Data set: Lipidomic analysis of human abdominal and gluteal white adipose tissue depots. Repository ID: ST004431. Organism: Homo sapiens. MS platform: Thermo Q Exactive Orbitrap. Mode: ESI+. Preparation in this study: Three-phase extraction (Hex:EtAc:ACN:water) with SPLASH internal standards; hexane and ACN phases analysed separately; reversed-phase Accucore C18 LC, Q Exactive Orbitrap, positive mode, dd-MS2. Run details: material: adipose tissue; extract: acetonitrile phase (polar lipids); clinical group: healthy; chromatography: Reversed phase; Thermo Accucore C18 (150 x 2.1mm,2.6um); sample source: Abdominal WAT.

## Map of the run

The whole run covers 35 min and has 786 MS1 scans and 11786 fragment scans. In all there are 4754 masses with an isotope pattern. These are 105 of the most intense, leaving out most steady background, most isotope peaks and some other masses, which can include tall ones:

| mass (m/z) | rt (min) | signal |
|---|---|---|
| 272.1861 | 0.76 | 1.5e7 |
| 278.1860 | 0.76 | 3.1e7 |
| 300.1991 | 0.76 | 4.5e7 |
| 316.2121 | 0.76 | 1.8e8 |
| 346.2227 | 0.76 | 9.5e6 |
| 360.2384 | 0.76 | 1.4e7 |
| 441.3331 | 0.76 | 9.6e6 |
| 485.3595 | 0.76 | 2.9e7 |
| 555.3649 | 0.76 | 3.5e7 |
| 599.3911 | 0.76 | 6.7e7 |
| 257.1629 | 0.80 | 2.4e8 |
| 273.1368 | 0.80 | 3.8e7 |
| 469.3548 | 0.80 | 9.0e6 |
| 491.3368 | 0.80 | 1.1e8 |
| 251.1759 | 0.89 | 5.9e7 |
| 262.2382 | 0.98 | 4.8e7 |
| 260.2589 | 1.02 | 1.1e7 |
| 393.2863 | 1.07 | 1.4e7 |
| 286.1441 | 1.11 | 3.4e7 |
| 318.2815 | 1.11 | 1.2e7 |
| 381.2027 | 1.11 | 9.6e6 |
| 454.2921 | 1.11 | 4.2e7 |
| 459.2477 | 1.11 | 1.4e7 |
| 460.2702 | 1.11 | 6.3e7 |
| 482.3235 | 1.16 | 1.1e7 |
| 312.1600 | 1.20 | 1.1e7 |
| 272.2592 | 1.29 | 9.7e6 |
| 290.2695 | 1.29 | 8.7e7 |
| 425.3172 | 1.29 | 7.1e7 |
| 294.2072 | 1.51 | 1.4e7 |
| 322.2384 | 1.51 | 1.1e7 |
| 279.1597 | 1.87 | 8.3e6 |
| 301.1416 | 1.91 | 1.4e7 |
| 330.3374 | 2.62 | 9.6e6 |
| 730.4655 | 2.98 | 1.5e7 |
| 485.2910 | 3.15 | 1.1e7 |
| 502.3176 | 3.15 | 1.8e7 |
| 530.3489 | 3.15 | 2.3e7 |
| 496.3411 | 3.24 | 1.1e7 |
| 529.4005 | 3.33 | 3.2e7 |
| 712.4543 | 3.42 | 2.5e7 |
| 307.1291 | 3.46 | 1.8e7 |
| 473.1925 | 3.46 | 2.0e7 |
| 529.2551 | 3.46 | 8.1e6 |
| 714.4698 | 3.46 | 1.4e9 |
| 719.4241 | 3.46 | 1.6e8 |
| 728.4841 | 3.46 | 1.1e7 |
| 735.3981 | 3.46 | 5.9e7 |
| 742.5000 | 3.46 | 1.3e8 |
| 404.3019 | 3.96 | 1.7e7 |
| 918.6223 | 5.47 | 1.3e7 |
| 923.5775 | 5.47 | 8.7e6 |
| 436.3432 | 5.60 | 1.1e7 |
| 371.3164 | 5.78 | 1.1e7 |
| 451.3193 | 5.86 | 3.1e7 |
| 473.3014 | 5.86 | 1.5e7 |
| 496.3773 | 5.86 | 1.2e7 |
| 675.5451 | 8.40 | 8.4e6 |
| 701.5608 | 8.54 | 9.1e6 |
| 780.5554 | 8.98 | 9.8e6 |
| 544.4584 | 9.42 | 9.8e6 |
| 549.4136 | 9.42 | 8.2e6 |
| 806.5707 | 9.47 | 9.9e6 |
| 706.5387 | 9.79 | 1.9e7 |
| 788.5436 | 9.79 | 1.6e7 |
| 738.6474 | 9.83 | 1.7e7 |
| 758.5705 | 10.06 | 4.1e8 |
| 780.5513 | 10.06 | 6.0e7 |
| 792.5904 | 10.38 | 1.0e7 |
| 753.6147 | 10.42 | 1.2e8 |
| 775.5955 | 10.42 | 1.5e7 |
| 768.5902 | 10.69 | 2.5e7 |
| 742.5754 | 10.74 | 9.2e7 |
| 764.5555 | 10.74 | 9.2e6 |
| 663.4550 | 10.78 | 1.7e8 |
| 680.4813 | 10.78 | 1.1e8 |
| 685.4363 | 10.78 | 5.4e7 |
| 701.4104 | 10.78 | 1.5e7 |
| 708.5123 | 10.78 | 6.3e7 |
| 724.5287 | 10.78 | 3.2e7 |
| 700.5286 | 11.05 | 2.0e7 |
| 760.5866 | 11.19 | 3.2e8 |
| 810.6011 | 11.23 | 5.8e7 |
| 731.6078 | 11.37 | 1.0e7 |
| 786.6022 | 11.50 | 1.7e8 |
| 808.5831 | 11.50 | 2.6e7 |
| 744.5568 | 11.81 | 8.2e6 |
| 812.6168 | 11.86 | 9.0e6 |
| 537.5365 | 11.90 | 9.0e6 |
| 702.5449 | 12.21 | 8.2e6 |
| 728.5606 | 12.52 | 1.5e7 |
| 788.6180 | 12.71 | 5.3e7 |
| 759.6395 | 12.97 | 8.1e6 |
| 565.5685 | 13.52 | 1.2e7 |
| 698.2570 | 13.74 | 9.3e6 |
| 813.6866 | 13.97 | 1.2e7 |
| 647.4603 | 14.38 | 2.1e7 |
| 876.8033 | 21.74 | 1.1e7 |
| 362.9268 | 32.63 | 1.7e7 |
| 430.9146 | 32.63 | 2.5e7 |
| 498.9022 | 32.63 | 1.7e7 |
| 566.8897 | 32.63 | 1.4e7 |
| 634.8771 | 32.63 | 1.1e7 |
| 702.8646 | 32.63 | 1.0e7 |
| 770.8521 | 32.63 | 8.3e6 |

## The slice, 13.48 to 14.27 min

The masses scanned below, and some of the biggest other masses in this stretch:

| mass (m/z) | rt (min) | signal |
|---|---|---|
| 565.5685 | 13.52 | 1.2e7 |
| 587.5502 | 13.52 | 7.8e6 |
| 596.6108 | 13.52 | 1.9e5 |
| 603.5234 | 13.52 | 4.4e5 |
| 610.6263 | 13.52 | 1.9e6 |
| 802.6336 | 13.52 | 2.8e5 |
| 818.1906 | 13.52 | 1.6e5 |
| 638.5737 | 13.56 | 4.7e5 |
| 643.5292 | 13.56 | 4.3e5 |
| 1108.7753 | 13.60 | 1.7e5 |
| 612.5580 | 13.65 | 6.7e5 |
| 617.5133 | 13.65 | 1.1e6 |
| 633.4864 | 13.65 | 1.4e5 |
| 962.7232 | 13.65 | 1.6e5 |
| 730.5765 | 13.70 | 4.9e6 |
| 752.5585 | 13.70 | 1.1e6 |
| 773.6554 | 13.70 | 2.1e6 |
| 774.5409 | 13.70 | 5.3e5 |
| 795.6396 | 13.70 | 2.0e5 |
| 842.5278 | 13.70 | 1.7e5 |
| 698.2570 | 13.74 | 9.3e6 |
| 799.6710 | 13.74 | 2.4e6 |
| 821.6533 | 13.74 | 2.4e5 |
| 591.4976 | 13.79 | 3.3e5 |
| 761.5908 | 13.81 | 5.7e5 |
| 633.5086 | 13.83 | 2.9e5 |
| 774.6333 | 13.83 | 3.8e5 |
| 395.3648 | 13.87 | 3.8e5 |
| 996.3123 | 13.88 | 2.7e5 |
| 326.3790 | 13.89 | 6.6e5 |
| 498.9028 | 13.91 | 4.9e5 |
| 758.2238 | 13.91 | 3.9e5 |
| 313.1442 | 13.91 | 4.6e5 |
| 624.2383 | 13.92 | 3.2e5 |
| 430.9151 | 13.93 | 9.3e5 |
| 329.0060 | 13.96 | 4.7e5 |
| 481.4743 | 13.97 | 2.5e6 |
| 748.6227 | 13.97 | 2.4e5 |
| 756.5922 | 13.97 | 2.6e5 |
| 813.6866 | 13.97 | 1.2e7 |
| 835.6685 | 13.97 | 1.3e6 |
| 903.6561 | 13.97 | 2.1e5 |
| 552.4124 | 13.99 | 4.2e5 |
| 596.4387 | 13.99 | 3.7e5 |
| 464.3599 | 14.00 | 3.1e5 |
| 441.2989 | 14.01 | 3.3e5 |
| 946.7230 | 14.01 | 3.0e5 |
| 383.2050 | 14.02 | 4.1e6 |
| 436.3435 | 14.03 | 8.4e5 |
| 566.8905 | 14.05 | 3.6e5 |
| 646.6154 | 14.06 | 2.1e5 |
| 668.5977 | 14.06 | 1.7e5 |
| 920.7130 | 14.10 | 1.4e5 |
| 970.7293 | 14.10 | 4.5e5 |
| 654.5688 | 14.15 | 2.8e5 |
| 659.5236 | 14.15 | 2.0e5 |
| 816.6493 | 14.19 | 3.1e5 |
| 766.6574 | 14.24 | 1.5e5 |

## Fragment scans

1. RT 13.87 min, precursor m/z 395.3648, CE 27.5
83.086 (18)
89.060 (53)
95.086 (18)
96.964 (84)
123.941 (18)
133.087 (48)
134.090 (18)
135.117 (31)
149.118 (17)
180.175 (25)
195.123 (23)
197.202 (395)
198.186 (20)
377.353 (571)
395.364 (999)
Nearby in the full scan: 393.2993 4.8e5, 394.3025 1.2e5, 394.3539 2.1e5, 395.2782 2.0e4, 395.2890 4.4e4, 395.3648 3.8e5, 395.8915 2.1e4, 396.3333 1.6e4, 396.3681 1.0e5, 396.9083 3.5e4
Best ion formula, uncertain: C24H47N2O2+.
Annotated peaks:
- 135.117: C10H15+
- 180.175: C12H22N+
- 197.202: C12H25N2+
- 377.353: C24H45N2O+ loss of H2O
- 395.364: C24H47N2O2+ precursor
Possible structures for C24H46N2O2 [M+H]+ (probability):
- 1,14-diazacyclohexacosane-2,15-dione, O=C1CCCCCCCCCCCNC(=O)CCCCCCCCCCCN1: 35%
- none of these: 65%

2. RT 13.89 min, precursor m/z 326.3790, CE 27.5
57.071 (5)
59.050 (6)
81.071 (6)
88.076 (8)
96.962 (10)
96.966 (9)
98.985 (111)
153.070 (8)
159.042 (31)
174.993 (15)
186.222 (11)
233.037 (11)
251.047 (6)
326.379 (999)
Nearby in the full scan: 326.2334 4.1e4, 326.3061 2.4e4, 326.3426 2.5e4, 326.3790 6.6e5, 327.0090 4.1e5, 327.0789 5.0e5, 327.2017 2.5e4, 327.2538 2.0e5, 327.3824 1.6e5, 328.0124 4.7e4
Best ion formula, uncertain: C22H48N+.

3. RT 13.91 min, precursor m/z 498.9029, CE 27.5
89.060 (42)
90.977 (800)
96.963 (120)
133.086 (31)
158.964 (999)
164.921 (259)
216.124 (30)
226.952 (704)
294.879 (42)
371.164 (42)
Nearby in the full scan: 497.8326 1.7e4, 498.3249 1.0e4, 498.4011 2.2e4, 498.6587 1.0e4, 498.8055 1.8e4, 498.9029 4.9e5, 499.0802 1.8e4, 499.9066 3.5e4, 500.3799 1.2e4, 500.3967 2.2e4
Likely salt cluster ion.

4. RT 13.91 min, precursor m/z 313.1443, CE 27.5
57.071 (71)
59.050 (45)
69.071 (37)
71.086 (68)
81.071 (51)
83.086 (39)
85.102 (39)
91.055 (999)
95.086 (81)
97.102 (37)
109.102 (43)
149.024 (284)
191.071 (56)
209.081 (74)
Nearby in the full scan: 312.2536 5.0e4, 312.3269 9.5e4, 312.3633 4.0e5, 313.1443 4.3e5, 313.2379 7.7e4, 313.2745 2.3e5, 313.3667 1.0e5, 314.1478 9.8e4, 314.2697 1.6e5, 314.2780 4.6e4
Likely Benzyl butyl phthalate, CCCCOC(=O)c1ccccc1C(=O)OCc1ccccc1 or a close isomer (C19H20O4, [M+H]+). Likely class: Benzene and substituted derivatives. The spectrum may be mixed.
Annotated peaks:
- 57.071: C4H9+
- 59.050: C3H7O+
- 71.086: C5H11+
- 81.071: C6H9+
- 91.055: C7H7+
- 95.086: C7H11+
- 109.102: C8H13+
- 149.024: C8H5O3+
- 191.071: C11H11O3+
- 209.081: C11H13O4+

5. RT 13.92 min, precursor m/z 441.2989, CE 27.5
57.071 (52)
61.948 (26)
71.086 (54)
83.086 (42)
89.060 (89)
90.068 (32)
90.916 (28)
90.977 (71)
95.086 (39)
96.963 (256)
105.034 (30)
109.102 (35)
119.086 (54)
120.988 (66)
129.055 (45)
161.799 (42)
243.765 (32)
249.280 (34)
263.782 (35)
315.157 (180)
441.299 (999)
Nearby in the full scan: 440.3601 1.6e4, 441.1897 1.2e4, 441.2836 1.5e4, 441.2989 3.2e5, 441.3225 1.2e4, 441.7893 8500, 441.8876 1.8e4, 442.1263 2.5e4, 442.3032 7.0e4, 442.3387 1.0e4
Best ion formula, uncertain: C26H42NaO4+. Likely class: Benzene and substituted derivatives. A better scan would help confirm this.
Annotated peaks:
- 57.071: C4H9+
- 71.086: C5H11+
- 83.086: C6H11+
- 95.086: C7H11+
- 105.034: C7H5O+
- 109.102: C8H13+
- 119.086: C9H11+
- 129.055: C6H9O3+
- 315.157: C17H24NaO4+
- 441.299: C26H42NaO4+ precursor

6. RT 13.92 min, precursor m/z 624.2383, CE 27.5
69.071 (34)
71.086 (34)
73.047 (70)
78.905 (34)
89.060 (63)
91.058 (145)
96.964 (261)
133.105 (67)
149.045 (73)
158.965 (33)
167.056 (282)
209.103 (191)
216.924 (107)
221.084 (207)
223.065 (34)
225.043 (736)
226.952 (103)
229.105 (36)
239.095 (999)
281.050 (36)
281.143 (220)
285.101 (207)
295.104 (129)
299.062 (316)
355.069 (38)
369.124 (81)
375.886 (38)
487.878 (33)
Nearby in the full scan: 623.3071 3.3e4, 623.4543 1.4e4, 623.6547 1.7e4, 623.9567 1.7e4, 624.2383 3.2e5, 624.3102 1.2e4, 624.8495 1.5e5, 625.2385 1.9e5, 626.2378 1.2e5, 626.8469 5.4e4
Likely siloxane background ion.

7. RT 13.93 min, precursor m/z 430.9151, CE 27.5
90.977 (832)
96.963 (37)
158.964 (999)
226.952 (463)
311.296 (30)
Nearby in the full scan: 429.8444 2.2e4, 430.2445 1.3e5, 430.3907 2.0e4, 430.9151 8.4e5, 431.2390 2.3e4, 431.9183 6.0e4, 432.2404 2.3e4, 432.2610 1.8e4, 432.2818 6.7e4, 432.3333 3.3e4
Likely salt cluster ion.

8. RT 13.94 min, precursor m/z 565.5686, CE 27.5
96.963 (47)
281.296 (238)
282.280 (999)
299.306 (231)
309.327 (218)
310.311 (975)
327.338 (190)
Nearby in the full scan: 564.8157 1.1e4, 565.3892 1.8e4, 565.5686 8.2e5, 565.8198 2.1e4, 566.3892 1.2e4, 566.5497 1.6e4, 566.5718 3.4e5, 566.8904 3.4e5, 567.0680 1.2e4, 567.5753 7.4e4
Likely N-[2-(hexadecanoylamino)ethyl]octadecanamide, CCCCCCCCCCCCCCCCCC(=O)NCCNC(=O)CCCCCCCCCCCCCCC or a close isomer (C36H72N2O2, [M+H]+). Likely class: Fatty Acyls.
Annotated peaks:
- 281.296: C18H37N2+
- 282.280: C18H36NO+
- 299.306: C18H39N2O+
- 309.327: C20H41N2+
- 310.311: C20H40NO+
- 327.338: C20H43N2O+

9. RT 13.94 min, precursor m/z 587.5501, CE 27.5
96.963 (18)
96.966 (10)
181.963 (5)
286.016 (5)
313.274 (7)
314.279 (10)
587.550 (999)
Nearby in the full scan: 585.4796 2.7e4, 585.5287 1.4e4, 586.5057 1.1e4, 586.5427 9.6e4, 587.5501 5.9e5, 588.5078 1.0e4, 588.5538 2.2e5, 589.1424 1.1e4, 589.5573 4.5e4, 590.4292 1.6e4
Elutes with scan 8, and the two masses fit one molecule, C36H72N2O2, as [M+H]+ there and [M+Na]+ here. That would make the ion C36H72N2NaO2+.

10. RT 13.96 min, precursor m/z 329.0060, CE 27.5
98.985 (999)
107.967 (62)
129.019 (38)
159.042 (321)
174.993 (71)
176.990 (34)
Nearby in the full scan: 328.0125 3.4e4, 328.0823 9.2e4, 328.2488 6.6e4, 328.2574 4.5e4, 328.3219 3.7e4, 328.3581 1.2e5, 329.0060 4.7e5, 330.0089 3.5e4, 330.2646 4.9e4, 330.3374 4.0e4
Best ion formula, uncertain: C9H19Cl3O4P+. The selected precursor is its M+2 isotope peak.

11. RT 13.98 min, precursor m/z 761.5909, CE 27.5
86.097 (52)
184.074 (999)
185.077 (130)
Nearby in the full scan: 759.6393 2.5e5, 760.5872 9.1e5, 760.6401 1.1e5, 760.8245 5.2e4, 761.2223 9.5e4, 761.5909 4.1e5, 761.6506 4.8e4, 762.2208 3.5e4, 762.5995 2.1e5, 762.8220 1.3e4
Probably PC 34:1, C42H82NO8P, as [M+H]+. The selected precursor is its M+1 isotope peak.

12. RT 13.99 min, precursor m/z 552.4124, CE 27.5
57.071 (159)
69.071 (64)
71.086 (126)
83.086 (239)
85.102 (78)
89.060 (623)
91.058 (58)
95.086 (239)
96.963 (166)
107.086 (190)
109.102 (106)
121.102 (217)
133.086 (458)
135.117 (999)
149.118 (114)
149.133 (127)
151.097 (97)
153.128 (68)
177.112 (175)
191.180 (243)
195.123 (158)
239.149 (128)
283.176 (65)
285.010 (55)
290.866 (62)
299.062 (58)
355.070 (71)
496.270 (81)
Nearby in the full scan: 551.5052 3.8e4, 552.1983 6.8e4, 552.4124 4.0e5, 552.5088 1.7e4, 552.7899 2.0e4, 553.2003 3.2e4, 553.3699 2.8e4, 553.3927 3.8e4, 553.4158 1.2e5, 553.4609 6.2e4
Best ion formula, uncertain: C28H58NO9+.
Annotated peaks:
- 57.071: C4H9+
- 69.071: C5H9+
- 71.086: C5H11+
- 83.086: C6H11+
- 85.102: C6H13+
- 89.060: C4H9O2+
- 95.086: C7H11+
- 107.086: C8H11+
- 109.102: C8H13+
- 121.102: C9H13+
- 133.086: C6H13O3+
- 135.117: C10H15+
- 149.118: C7H17O3+
- 149.133: C11H17+
- 151.097: C6H15O4+
- 153.128: C10H17O+
- 177.112: C8H17O4+
- 191.180: C14H23+
- 195.123: C8H19O5+
- 239.149: C10H23O6+
- 283.176: C12H27O7+

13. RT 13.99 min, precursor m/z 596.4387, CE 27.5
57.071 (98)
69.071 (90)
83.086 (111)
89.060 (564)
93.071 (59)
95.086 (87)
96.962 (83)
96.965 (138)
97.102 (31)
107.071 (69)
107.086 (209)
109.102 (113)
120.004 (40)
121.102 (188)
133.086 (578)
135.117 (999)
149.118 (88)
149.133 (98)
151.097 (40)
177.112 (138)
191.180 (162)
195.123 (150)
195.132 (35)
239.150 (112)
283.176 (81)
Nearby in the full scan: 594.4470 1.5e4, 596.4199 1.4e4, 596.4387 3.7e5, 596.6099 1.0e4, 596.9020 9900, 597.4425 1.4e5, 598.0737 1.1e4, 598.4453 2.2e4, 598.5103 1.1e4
Best ion formula, uncertain: C30H62NO10+.
Annotated peaks:
- 57.071: C4H9+
- 69.071: C5H9+
- 83.086: C6H11+
- 89.060: C4H9O2+
- 93.071: C7H9+
- 95.086: C7H11+
- 107.071: C4H11O3+
- 107.086: C8H11+
- 109.102: C8H13+
- 121.102: C9H13+
- 133.086: C6H13O3+
- 135.117: C10H15+
- 149.118: C7H17O3+
- 149.133: C11H17+
- 177.112: C8H17O4+
- 191.180: C14H23+
- 195.123: C8H19O5+
- 239.150: C10H23O6+
- 283.176: C12H27O7+

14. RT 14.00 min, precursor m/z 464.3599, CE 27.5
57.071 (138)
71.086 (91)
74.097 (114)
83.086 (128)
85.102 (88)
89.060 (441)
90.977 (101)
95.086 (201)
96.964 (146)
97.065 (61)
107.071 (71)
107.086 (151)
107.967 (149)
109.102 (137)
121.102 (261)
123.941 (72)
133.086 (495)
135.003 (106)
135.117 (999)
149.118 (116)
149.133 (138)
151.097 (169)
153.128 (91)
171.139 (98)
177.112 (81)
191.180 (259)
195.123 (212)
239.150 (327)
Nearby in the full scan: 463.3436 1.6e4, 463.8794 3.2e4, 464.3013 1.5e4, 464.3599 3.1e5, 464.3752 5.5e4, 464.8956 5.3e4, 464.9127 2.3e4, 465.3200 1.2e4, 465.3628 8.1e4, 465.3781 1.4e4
Best ion formula, uncertain: C24H50NO7+. This spectrum alone may not be enough to confirm it.
Annotated peaks:
- 57.071: C4H9+
- 71.086: C5H11+
- 83.086: C6H11+
- 85.102: C6H13+
- 95.086: C7H11+
- 97.065: C6H9O+
- 107.071: C4H11O3+
- 107.086: C8H11+
- 109.102: C8H13+
- 121.102: C9H13+
- 135.117: C10H15+
- 149.118: C7H17O3+
- 149.133: C11H17+
- 151.097: C6H15O4+
- 153.128: C10H17O+
- 171.139: C10H19O2+
- 191.180: C14H23+
- 195.123: C8H19O5+
- 239.150: C10H23O6+
Possible structures for C24H46O7 [M+NH4]+ (probability):
- Tetraethylene glycol di(2-ethylhexanoate), CCCCC(CC)C(=O)OCCOCCOCCOCCOC(=O)C(CC)CCCC: 48%
- 2-[2-[2-(2-octanoyloxyethoxy)ethoxy]ethoxy]ethyl octanoate, CCCCCCCC(=O)OCCOCCOCCOCCOC(=O)CCCCCCC: 3%
- none of these: 49%

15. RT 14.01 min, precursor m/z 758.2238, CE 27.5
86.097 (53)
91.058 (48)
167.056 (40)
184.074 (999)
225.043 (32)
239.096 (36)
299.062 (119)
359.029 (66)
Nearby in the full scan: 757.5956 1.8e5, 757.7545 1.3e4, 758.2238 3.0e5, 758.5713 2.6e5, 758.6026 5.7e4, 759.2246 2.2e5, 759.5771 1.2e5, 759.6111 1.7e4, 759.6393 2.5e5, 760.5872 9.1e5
Likely siloxane background ion. A better scan would help confirm this. The spectrum may be mixed.

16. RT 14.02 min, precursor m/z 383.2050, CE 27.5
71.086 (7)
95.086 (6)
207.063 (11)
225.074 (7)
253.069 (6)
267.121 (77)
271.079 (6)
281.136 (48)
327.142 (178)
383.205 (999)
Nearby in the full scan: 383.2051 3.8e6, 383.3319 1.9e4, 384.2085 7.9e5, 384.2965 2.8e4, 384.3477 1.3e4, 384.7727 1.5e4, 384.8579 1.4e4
[M+Na]+ of C18H32O7, probably Tributyl citrate, CCCCOC(=O)CC(O)(CC(=O)OCCCC)C(=O)OCCCC. Likely class: Carboxylic acids and derivatives.
Annotated peaks:
- 207.063: C9H12NaO4+
- 267.121: C12H20NaO5+
- 281.136: C13H22NaO5+
- 327.142: C14H24NaO7+ loss of C4H8
- 383.205: C18H32NaO7+ precursor
Possible structures for C18H32O7 [M+Na]+ (probability):
- Tributyl citrate, CCCCOC(=O)CC(O)(CC(=O)OCCCC)C(=O)OCCCC: 89%
- tris(2-methylpropyl) 2-hydroxypropane-1,2,3-tricarboxylate, CC(C)COC(=O)CC(O)(CC(=O)OCC(C)C)C(=O)OCC(C)C: 6%
- none of these: 5%

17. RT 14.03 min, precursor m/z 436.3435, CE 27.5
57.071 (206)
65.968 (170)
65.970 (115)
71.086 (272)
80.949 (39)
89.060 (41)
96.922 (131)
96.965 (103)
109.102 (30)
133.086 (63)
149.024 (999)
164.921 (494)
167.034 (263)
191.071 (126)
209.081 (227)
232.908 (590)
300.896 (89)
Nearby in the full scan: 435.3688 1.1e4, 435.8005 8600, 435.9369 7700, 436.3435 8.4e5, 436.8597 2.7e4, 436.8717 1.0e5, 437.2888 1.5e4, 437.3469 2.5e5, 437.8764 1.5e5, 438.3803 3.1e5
[M+NH4]+ of C26H42O4; a weak lead is Diisononyl phthalate, CC(C)CCCCCCOC(=O)c1ccccc1C(=O)OCCCCCCC(C)C or something close to it. Likely class: Benzene and substituted derivatives.
Annotated peaks:
- 57.071: C4H9+
- 71.086: C5H11+
- 149.024: C8H5O3+
- 167.034: C8H7O4+
- 191.071: C11H11O3+
- 209.081: C11H13O4+
Possible structures for C26H42O4 [M+NH4]+ (probability):
- Diisononyl phthalate, CC(C)CCCCCCOC(=O)c1ccccc1C(=O)OCCCCCCC(C)C: 27%
- 3-O-pentadecyl 1-O-propyl benzene-1,3-dicarboxylate, CCCCCCCCCCCCCCCOC(=O)c1cccc(C(=O)OCCC)c1: 3%
- Dinonyl phthalate, CCCCCCCCCOC(=O)c1ccccc1C(=O)OCCCCCCCCC: 3%
- Octyl decyl phthalate, CCCCCCCCCCOC(=O)c1ccccc1C(=O)OCCCCCCCC: 3%
- none of these: 64%

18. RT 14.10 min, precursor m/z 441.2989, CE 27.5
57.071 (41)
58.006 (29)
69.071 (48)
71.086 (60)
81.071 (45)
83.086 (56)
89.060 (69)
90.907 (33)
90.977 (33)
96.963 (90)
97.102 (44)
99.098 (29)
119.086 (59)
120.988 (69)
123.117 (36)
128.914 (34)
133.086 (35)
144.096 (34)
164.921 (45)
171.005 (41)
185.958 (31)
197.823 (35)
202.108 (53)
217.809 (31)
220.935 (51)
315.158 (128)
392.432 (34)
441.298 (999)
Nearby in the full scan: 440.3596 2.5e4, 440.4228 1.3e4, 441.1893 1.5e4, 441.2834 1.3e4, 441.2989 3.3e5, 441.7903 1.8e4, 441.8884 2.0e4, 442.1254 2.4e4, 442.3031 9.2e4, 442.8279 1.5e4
Best ion formula, uncertain: C26H42NaO4+. Likely class: Benzene and substituted derivatives. A better scan would help confirm this.
Annotated peaks:
- 57.071: C4H9+
- 69.071: C5H9+
- 71.086: C5H11+
- 81.071: C6H9+
- 83.086: C6H11+
- 97.102: C7H13+
- 119.086: C9H11+
- 123.117: C9H15+
- 315.158: C17H24NaO4+
- 441.298: C26H42NaO4+ precursor

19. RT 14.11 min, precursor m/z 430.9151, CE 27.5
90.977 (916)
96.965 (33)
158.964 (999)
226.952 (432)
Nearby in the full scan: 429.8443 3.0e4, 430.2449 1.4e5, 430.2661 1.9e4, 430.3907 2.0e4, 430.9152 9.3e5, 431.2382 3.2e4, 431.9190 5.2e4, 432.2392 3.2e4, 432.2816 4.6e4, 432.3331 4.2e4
Likely salt cluster ion.

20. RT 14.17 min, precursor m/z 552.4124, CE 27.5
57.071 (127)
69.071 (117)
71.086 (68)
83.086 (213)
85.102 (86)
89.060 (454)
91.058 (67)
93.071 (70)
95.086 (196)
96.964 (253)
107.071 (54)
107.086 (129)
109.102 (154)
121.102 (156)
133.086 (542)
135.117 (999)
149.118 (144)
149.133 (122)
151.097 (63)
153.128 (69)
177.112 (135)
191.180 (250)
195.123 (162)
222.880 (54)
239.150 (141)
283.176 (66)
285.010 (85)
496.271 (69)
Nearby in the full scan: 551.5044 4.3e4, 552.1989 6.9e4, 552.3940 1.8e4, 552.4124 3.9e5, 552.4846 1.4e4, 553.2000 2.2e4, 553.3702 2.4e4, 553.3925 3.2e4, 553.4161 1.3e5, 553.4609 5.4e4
Best ion formula, uncertain: C28H58NO9+.
Annotated peaks:
- 57.071: C4H9+
- 69.071: C5H9+
- 71.086: C5H11+
- 83.086: C6H11+
- 85.102: C6H13+
- 89.060: C4H9O2+
- 93.071: C7H9+
- 95.086: C7H11+
- 107.071: C4H11O3+
- 107.086: C8H11+
- 109.102: C8H13+
- 121.102: C9H13+
- 133.086: C6H13O3+
- 135.117: C10H15+
- 149.118: C7H17O3+
- 149.133: C11H17+
- 151.097: C6H15O4+
- 153.128: C10H17O+
- 177.112: C8H17O4+
- 191.180: C14H23+
- 195.123: C8H19O5+
- 239.150: C10H23O6+
- 283.176: C12H27O7+

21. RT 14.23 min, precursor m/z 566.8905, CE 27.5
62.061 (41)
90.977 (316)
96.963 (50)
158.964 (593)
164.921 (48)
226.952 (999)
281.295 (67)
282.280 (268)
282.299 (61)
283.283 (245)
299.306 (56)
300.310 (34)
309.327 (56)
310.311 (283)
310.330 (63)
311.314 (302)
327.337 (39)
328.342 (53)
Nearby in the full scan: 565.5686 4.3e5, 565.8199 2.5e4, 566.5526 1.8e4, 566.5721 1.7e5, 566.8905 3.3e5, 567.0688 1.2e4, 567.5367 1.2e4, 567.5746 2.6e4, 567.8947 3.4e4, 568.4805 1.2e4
Likely salt cluster ion.

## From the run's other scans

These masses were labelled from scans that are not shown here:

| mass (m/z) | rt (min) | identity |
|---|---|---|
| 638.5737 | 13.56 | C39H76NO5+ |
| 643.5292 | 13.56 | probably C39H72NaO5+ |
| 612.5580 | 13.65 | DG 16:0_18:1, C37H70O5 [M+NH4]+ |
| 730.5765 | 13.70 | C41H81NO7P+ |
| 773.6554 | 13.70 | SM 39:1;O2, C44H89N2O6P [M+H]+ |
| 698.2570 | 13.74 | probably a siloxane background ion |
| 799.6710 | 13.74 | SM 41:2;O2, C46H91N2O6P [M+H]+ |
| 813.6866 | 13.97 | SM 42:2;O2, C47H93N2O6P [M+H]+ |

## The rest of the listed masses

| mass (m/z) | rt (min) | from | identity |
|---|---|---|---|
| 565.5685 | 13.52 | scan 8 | likely N-[2-(hexadecanoylamino)ethyl]octadecanamide or an isomer, C36H72N2O2 [M+H]+, usually a lab contaminant |
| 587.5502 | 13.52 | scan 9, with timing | probably [M+Na]+ of the molecule that gives 565.5685 (likely N-[2-(hexadecanoylamino)ethyl]octadecanamide or an isomer), usually a lab contaminant |
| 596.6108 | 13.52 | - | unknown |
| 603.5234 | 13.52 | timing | probably [M+K]+ of the molecule that gives 565.5685 (likely N-[2-(hexadecanoylamino)ethyl]octadecanamide or an isomer), usually a lab contaminant |
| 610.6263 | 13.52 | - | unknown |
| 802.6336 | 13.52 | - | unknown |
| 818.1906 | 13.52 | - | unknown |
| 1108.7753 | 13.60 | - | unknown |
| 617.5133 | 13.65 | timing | probably [M+Na]+ of the molecule that gives 612.5580 (DG 16:0_18:1) |
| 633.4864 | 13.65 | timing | probably [M+K]+ of the molecule that gives 612.5580 (DG 16:0_18:1) |
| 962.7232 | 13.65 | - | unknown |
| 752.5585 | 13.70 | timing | probably [M+Na]+ of the molecule that gives 730.5765 (C41H80NO7P) |
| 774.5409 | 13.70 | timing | probably [M+2Na-H]+ of the molecule that gives 730.5765 (C41H80NO7P) |
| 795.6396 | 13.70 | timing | probably [M+Na]+ of the molecule that gives 773.6554 (SM 39:1;O2) |
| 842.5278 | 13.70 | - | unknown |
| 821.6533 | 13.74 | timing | probably [M+Na]+ of the molecule that gives 799.6710 (SM 41:2;O2) |
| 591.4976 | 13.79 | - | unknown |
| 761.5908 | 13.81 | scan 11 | perhaps an isotope peak of C42H83NO8P+ |
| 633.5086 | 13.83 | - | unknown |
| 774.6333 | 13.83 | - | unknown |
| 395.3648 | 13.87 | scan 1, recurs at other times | tentatively C24H47N2O2+ (perhaps background, or a peak's tail) |
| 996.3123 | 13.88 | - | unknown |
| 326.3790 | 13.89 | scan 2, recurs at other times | tentatively C22H48N+ (perhaps background, or a peak's tail) |
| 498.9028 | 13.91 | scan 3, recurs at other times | probably a salt cluster ion (perhaps background, or a peak's tail) |
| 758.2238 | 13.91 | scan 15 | probably a siloxane background ion |
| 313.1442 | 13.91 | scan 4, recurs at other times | likely Benzyl butyl phthalate or an isomer, C19H20O4 [M+H]+ (the spectrum may be mixed), usually a lab contaminant (perhaps background, or a peak's tail) |
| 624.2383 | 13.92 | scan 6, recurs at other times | probably a siloxane background ion (perhaps background, or a peak's tail) |
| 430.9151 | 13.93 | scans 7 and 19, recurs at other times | probably a salt cluster ion (perhaps background, or a peak's tail) |
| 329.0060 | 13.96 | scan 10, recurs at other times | perhaps an isotope peak of C9H19Cl3O4P+ (perhaps background, or a peak's tail) |
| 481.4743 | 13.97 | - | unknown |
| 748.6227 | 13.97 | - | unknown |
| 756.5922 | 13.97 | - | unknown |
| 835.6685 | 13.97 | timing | probably [M+Na]+ of the molecule that gives 813.6866 (SM 42:2;O2) |
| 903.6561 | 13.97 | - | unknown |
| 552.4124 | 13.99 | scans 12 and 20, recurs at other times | tentatively C28H58NO9+ (perhaps background, or a peak's tail) |
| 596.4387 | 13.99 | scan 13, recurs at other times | tentatively C30H62NO10+ (perhaps background, or a peak's tail) |
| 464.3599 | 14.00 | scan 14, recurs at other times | tentatively C24H50NO7+ (perhaps background, or a peak's tail) |
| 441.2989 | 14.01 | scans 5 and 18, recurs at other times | tentatively C26H42NaO4+ (perhaps background, or a peak's tail) |
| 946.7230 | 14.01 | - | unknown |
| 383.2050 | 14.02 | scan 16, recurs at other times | likely Tributyl citrate, C18H32O7 [M+Na]+, usually a lab contaminant (perhaps background, or a peak's tail) |
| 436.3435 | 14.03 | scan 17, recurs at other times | tentatively Diisononyl phthalate or an isomer, C26H42O4 [M+NH4]+, usually a lab contaminant (perhaps background, or a peak's tail) |
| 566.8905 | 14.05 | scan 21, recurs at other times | probably a salt cluster ion (perhaps background, or a peak's tail) |
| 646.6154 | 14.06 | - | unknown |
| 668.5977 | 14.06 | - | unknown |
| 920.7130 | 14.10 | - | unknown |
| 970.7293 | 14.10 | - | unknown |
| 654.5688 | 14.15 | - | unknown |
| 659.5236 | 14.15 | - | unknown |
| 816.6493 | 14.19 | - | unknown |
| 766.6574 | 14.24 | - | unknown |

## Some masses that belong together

- At 13.52 min, 3 masses probably come from one molecule, likely N-[2-(hexadecanoylamino)ethyl]octadecanamide or an isomer (C36H72N2O2), usually a lab contaminant: 565.5685 [M+H]+, 587.5502 [M+Na]+ and 603.5234 [M+K]+.
- At 13.65 min, 3 masses probably come from one molecule, DG 16:0_18:1 (C37H70O5): 612.5580 [M+NH4]+, 617.5133 [M+Na]+ and 633.4864 [M+K]+.
- At 13.70 min, 2 masses probably come from one molecule, SM 39:1;O2 (C44H89N2O6P): 773.6554 [M+H]+ and 795.6396 [M+Na]+.
- At 13.70 min, 3 masses probably come from one molecule, C41H80NO7P: 730.5765 [M+H]+, 752.5585 [M+Na]+ and 774.5409 [M+2Na-H]+.
- At 13.74 min, 2 masses probably come from one molecule, SM 41:2;O2 (C46H91N2O6P): 799.6710 [M+H]+ and 821.6533 [M+Na]+.
- At 13.97 min, 2 masses probably come from one molecule, SM 42:2;O2 (C47H93N2O6P): 813.6866 [M+H]+ and 835.6685 [M+Na]+.